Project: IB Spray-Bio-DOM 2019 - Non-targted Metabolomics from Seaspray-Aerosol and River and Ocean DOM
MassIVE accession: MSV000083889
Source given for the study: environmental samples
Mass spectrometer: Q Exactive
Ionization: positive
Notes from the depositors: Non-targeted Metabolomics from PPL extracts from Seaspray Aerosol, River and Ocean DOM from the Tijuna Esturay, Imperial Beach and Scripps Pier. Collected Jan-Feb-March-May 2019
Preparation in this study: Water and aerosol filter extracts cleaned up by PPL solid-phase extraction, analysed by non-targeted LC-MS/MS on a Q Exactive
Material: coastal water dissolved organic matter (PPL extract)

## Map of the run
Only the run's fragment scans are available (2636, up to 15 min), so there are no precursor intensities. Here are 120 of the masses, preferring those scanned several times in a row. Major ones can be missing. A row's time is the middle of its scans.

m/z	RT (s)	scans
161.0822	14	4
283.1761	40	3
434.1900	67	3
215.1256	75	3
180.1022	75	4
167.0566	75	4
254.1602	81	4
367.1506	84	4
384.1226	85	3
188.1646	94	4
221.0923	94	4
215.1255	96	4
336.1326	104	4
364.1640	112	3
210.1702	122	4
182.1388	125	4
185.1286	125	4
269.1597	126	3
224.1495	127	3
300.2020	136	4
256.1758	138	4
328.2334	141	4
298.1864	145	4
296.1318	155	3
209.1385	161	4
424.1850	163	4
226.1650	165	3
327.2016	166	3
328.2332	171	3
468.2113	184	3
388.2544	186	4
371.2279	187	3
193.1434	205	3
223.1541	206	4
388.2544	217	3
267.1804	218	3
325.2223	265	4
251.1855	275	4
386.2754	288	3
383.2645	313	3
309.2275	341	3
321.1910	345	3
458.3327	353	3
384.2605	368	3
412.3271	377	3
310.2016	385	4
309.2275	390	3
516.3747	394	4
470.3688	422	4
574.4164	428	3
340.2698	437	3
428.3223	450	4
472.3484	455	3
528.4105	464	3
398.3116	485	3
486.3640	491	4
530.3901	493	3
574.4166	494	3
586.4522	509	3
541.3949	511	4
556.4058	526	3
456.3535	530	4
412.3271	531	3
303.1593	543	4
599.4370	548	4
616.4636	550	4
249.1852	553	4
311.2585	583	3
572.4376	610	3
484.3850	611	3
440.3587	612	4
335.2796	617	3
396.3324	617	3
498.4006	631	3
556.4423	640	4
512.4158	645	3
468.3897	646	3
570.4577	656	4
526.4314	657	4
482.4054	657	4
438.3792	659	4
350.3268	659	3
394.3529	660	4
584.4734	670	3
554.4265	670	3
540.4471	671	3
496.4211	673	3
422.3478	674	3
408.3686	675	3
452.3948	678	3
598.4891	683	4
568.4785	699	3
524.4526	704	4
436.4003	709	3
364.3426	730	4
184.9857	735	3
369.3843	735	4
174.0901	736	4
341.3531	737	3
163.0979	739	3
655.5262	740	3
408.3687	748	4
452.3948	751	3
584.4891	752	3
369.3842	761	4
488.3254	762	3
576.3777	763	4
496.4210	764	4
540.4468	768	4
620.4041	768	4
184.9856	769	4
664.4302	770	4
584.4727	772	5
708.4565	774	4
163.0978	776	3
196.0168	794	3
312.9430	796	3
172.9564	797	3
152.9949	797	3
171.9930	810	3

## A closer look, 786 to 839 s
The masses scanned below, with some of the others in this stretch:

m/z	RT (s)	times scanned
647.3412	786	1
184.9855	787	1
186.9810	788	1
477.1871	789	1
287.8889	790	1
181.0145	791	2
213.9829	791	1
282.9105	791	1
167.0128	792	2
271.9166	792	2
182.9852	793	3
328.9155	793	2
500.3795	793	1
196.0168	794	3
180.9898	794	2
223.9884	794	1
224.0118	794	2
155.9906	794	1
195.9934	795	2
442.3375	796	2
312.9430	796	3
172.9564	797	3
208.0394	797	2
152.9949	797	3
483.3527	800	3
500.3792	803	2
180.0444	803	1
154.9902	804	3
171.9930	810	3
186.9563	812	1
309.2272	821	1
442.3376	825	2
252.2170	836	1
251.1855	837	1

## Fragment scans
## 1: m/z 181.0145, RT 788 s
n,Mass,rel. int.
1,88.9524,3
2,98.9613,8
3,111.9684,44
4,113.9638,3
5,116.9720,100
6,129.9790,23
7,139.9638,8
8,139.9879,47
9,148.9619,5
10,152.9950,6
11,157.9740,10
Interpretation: Likely inorganic or metal-containing ion.

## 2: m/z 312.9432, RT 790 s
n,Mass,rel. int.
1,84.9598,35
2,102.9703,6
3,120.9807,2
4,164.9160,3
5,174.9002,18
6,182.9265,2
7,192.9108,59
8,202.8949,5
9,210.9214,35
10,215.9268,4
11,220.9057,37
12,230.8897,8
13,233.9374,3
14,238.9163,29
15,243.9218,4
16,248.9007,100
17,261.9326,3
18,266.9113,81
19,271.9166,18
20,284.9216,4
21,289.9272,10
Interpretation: Likely inorganic or metal-containing ion.

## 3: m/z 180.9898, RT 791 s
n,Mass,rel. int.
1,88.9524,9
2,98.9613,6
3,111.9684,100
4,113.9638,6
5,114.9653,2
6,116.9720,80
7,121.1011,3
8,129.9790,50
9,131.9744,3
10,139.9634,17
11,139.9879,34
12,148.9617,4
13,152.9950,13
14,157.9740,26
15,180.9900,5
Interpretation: Likely inorganic or metal-containing ion.

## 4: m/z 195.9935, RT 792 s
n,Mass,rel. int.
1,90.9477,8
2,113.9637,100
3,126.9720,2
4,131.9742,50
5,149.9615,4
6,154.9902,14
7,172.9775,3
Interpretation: Likely inorganic or metal-containing ion.

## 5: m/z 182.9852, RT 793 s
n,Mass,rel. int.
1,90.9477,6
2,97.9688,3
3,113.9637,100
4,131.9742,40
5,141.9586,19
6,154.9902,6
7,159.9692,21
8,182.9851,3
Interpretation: Likely inorganic or metal-containing ion.

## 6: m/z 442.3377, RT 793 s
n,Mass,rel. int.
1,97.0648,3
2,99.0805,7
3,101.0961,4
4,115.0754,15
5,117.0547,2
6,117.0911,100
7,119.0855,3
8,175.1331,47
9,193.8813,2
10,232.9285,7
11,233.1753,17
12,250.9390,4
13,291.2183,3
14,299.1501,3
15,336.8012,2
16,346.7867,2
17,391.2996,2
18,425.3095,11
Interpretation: [M+NH4]+ of C21H44O8; probably PPG (7), CC(O)COC(C)COC(C)COC(C)COC(C)COC(C)COC(C)CO or a near isomer. Class: Organooxygen compounds.
Ranked candidates for C21H44O8 [M+NH4]+:
  PPG (7), CC(O)COC(C)COC(C)COC(C)COC(C)COC(C)COC(C)CO (0.37)
  CC(O)COCC(C)OCC(C)OCC(C)OCC(C)OCC(C)OCC(C)O (0.04)
  none of these (0.59)
Assigned peaks:
  99.0805 = C6H11O+
  115.0754 = C6H11O2+
  117.0911 = C6H13O2+
  175.1331 = C9H19O3+
  233.1753 = C12H25O4+

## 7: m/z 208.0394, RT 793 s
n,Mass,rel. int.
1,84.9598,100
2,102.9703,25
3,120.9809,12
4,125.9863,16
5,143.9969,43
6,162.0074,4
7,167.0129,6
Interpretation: Likely calcium adduct ion: CaC7H10N3O2+.

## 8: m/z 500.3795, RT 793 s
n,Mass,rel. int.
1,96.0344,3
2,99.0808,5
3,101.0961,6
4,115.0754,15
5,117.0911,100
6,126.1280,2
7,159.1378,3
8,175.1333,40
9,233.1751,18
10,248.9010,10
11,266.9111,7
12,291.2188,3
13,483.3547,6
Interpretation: [M+NH4]+ of C24H50O9, probably PPG (8), CC(O)COC(C)COC(C)COC(C)COC(C)COC(C)COC(C)COC(C)CO. Class: Organooxygen compounds.
Ranked candidates for C24H50O9 [M+NH4]+:
  PPG (8), CC(O)COC(C)COC(C)COC(C)COC(C)COC(C)COC(C)COC(C)CO (0.76)
  OCCCOCCCOCCCOCCCOCCCOCCCOCCCOCCCO (0.05)
  CC(O)COC(C)COC(C)COC(C)COCC(C)OCC(C)OCC(C)OCC(C)O (0.04)
  none of these (0.15)
Assigned peaks:
  99.0808 = C6H11O+
  101.0961 = C6H13O+
  115.0754 = C6H11O2+
  117.0911 = C6H13O2+
  175.1333 = C9H19O3+
  233.1751 = C12H25O4+
  483.3547 = C24H51O9+ (loss of NH3)

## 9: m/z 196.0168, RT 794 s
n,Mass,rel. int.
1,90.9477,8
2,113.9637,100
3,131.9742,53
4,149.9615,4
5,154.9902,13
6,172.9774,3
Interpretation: Likely inorganic or metal-containing ion.

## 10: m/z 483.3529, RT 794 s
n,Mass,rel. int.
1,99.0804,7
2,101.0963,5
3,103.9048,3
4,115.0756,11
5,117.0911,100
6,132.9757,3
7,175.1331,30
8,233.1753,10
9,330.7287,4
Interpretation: Tentatively PPG (8), CC(O)COC(C)COC(C)COC(C)COC(C)COC(C)COC(C)COC(C)CO (C24H50O9, [M+H]+). Class: Organooxygen compounds.
Ranked candidates for C24H50O9 [M+H]+:
  PPG (8), CC(O)COC(C)COC(C)COC(C)COC(C)COC(C)COC(C)COC(C)CO (0.62)
  CC(O)COC(C)COC(C)COC(C)COCC(C)OCC(C)OCC(C)OCC(C)O (0.06)
  OCCCOCCCOCCCOCCCOCCCOCCCOCCCOCCCO (0.06)
  none of these (0.26)
Assigned peaks:
  99.0804 = C6H11O+
  101.0963 = C6H13O+
  115.0756 = C6H11O2+
  117.0911 = C6H13O2+
  175.1331 = C9H19O3+
  233.1753 = C12H25O4+

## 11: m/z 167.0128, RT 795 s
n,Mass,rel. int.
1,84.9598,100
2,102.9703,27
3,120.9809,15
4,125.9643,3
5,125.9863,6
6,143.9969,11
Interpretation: Likely inorganic or metal-containing ion.

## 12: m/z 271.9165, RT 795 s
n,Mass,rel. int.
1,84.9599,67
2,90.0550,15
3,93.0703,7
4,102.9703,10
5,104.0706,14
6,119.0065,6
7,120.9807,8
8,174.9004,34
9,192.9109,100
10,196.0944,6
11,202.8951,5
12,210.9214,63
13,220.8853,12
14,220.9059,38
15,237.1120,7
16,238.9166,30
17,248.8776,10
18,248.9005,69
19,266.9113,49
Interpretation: Likely inorganic or metal-containing ion.

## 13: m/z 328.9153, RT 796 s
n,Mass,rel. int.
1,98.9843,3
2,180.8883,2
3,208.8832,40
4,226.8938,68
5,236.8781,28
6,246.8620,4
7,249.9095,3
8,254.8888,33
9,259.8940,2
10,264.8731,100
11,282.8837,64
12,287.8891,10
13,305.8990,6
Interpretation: Likely inorganic or metal-containing ion.

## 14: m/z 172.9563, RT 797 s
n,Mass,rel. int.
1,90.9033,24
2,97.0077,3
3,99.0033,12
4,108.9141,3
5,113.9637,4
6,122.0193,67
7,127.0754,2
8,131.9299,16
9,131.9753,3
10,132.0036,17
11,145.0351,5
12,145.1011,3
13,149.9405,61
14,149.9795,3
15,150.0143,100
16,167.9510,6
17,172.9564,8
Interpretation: Likely iron adduct ion: FeC4H6N2Cl+. A better scan would help confirm this.

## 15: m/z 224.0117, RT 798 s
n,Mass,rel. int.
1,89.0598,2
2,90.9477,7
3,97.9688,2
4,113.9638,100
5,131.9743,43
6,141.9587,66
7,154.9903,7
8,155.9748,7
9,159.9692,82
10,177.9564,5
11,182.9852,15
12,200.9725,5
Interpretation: Likely inorganic or metal-containing ion.

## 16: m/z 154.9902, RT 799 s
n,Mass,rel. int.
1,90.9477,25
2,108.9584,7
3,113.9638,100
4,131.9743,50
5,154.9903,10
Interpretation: Likely inorganic or metal-containing ion.

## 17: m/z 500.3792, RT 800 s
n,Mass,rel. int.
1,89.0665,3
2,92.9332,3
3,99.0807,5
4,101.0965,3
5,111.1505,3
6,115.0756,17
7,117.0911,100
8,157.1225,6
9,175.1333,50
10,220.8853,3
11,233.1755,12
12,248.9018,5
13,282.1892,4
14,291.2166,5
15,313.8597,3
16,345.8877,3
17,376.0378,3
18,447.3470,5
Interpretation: [M+NH4]+ of C24H50O9, probably PPG (8), CC(O)COC(C)COC(C)COC(C)COC(C)COC(C)COC(C)COC(C)CO. Class: Organooxygen compounds.
Ranked candidates for C24H50O9 [M+NH4]+:
  PPG (8), CC(O)COC(C)COC(C)COC(C)COC(C)COC(C)COC(C)COC(C)CO (0.76)
  OCCCOCCCOCCCOCCCOCCCOCCCOCCCOCCCO (0.05)
  CC(O)COC(C)COC(C)COC(C)COCC(C)OCC(C)OCC(C)OCC(C)O (0.04)
  none of these (0.15)
Assigned peaks:
  99.0807 = C6H11O+
  115.0756 = C6H11O2+
  117.0911 = C6H13O2+
  157.1225 = C9H17O2+
  175.1333 = C9H19O3+
  233.1755 = C12H25O4+

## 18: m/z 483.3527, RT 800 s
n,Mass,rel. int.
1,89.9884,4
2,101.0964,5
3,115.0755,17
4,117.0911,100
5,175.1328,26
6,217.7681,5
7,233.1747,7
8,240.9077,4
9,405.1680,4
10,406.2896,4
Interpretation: Tentatively PPG (8), CC(O)COC(C)COC(C)COC(C)COC(C)COC(C)COC(C)COC(C)CO (C24H50O9, [M+H]+). Class: Organooxygen compounds.
Ranked candidates for C24H50O9 [M+H]+:
  PPG (8), CC(O)COC(C)COC(C)COC(C)COC(C)COC(C)COC(C)COC(C)CO (0.62)
  CC(O)COC(C)COC(C)COC(C)COCC(C)OCC(C)OCC(C)OCC(C)O (0.06)
  OCCCOCCCOCCCOCCCOCCCOCCCOCCCOCCCO (0.06)
  none of these (0.26)
Assigned peaks:
  101.0964 = C6H13O+
  115.0755 = C6H11O2+
  117.0911 = C6H13O2+
  175.1328 = C9H19O3+
  233.1747 = C12H25O4+

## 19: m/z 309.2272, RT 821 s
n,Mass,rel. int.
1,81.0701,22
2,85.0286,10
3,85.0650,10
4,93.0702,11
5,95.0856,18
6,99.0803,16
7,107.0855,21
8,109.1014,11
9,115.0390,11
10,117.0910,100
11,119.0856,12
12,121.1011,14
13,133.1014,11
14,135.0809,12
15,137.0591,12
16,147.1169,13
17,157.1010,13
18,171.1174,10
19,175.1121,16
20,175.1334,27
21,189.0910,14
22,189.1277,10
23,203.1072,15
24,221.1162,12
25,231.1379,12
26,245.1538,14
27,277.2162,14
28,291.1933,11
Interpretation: Tentative composition C15H33O6+.
Ranked candidates for C15H32O6 [M+H]+:
  PPG (5), CC(O)COC(C)COC(C)COC(C)COC(C)CO (0.18)
  CC(O)COCC(C)OC(C)COCC(C)OC(C)CO (0.05)
  CC(O)COC(C)COCC(C)OCC(C)OCC(C)O (0.04)
  none of these (0.73)
Assigned peaks:
  81.0701 = C6H9+
  85.0286 = C4H5O2+
  85.0650 = C5H9O+
  93.0702 = C7H9+
  95.0856 = C7H11+
  99.0803 = C6H11O+
  107.0855 = C8H11+
  109.1014 = C8H13+
  115.0390 = C5H7O3+
  117.0910 = C6H13O2+ (loss of C9H20O4)
  119.0856 = C9H11+
  121.1011 = C9H13+
  135.0809 = C9H11O+
  137.0591 = C8H9O2+
  147.1169 = C11H15+
  157.1010 = C12H13+
  175.1334 = C9H19O3+ (loss of C6H14O3)

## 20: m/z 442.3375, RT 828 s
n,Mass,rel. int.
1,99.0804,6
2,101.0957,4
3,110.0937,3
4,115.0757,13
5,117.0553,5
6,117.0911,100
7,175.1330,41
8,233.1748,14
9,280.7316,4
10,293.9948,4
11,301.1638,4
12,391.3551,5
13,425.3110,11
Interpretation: [M+NH4]+ of C21H44O8; probably PPG (7), CC(O)COC(C)COC(C)COC(C)COC(C)COC(C)COC(C)CO or a near isomer. Class: Organooxygen compounds.
Ranked candidates for C21H44O8 [M+NH4]+:
  PPG (7), CC(O)COC(C)COC(C)COC(C)COC(C)COC(C)COC(C)CO (0.38)
  CC(O)COCC(C)OCC(C)OCC(C)OCC(C)OCC(C)OCC(C)O (0.04)
  none of these (0.58)
Assigned peaks:
  99.0804 = C6H11O+
  115.0757 = C6H11O2+
  117.0553 = C5H9O3+
  117.0911 = C6H13O2+
  175.1330 = C9H19O3+
  233.1748 = C12H25O4+
  425.3110 = C21H45O8+ (loss of NH3)

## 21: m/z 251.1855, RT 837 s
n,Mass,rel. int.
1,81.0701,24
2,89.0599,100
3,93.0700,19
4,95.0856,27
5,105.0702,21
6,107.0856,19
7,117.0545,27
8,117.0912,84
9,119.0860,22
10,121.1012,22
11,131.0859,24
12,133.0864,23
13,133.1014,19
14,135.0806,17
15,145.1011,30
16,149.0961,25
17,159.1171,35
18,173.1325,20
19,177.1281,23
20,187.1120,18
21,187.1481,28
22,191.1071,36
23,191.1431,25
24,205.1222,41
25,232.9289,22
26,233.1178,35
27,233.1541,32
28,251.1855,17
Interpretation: Tentative composition C12H27O5+.
Ranked candidates for C12H26O5 [M+H]+:
  3,6,9,12,15-Pentaoxaheptadecane, CCOCCOCCOCCOCCOCC (0.15)
  none of these (0.85)
Assigned peaks:
  81.0701 = C6H9+
  89.0599 = C4H9O2+ (loss of C8H18O3)
  93.0700 = C7H9+
  95.0856 = C7H11+
  105.0702 = C8H9+
  107.0856 = C8H11+
  117.0545 = C5H9O3+
  117.0912 = C6H13O2+ (loss of C6H14O3)
  119.0860 = C9H11+
  121.1012 = C9H13+
  131.0859 = C10H11+
  135.0806 = C9H11O+
  149.0961 = C10H13O+
  251.1855 = C12H27O5+ (precursor)

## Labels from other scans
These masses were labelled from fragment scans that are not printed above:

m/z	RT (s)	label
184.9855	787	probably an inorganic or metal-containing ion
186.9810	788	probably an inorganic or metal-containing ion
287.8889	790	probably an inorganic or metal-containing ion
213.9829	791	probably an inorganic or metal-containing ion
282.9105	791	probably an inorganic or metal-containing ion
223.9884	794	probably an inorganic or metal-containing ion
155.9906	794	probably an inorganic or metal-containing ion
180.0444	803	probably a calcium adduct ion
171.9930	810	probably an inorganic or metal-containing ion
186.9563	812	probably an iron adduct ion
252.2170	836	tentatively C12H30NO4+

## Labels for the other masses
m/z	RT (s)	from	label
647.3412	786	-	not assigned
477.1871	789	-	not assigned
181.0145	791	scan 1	probably an inorganic or metal-containing ion
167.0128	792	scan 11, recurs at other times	probably an inorganic or metal-containing ion (perhaps background, or a peak's tail)
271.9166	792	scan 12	probably an inorganic or metal-containing ion
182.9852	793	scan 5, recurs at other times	probably an inorganic or metal-containing ion (perhaps background, or a peak's tail)
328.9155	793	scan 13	probably an inorganic or metal-containing ion
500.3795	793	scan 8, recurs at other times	likely PPG (8), C24H50O9 [M+NH4]+, usually a lab contaminant (perhaps background, or a peak's tail)
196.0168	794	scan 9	probably an inorganic or metal-containing ion
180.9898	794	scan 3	probably an inorganic or metal-containing ion
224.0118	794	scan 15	probably an inorganic or metal-containing ion
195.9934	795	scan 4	probably an inorganic or metal-containing ion
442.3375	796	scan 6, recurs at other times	likely PPG (7) or an isomer, C21H44O8 [M+NH4]+, usually a lab contaminant (perhaps background, or a peak's tail)
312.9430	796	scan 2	probably an inorganic or metal-containing ion
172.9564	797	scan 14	probably an iron adduct ion
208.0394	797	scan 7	probably a calcium adduct ion
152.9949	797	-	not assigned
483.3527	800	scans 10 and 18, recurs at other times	tentatively PPG (8), C24H50O9 [M+H]+, usually a lab contaminant (perhaps background, or a peak's tail)
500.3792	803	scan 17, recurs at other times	likely PPG (8), C24H50O9 [M+NH4]+, usually a lab contaminant (perhaps background, or a peak's tail)
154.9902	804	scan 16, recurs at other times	probably an inorganic or metal-containing ion (perhaps background, or a peak's tail)
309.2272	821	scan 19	tentatively C15H33O6+
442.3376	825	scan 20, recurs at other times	likely PPG (7) or an isomer, C21H44O8 [M+NH4]+, usually a lab contaminant (perhaps background, or a peak's tail)
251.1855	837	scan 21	tentatively C12H27O5+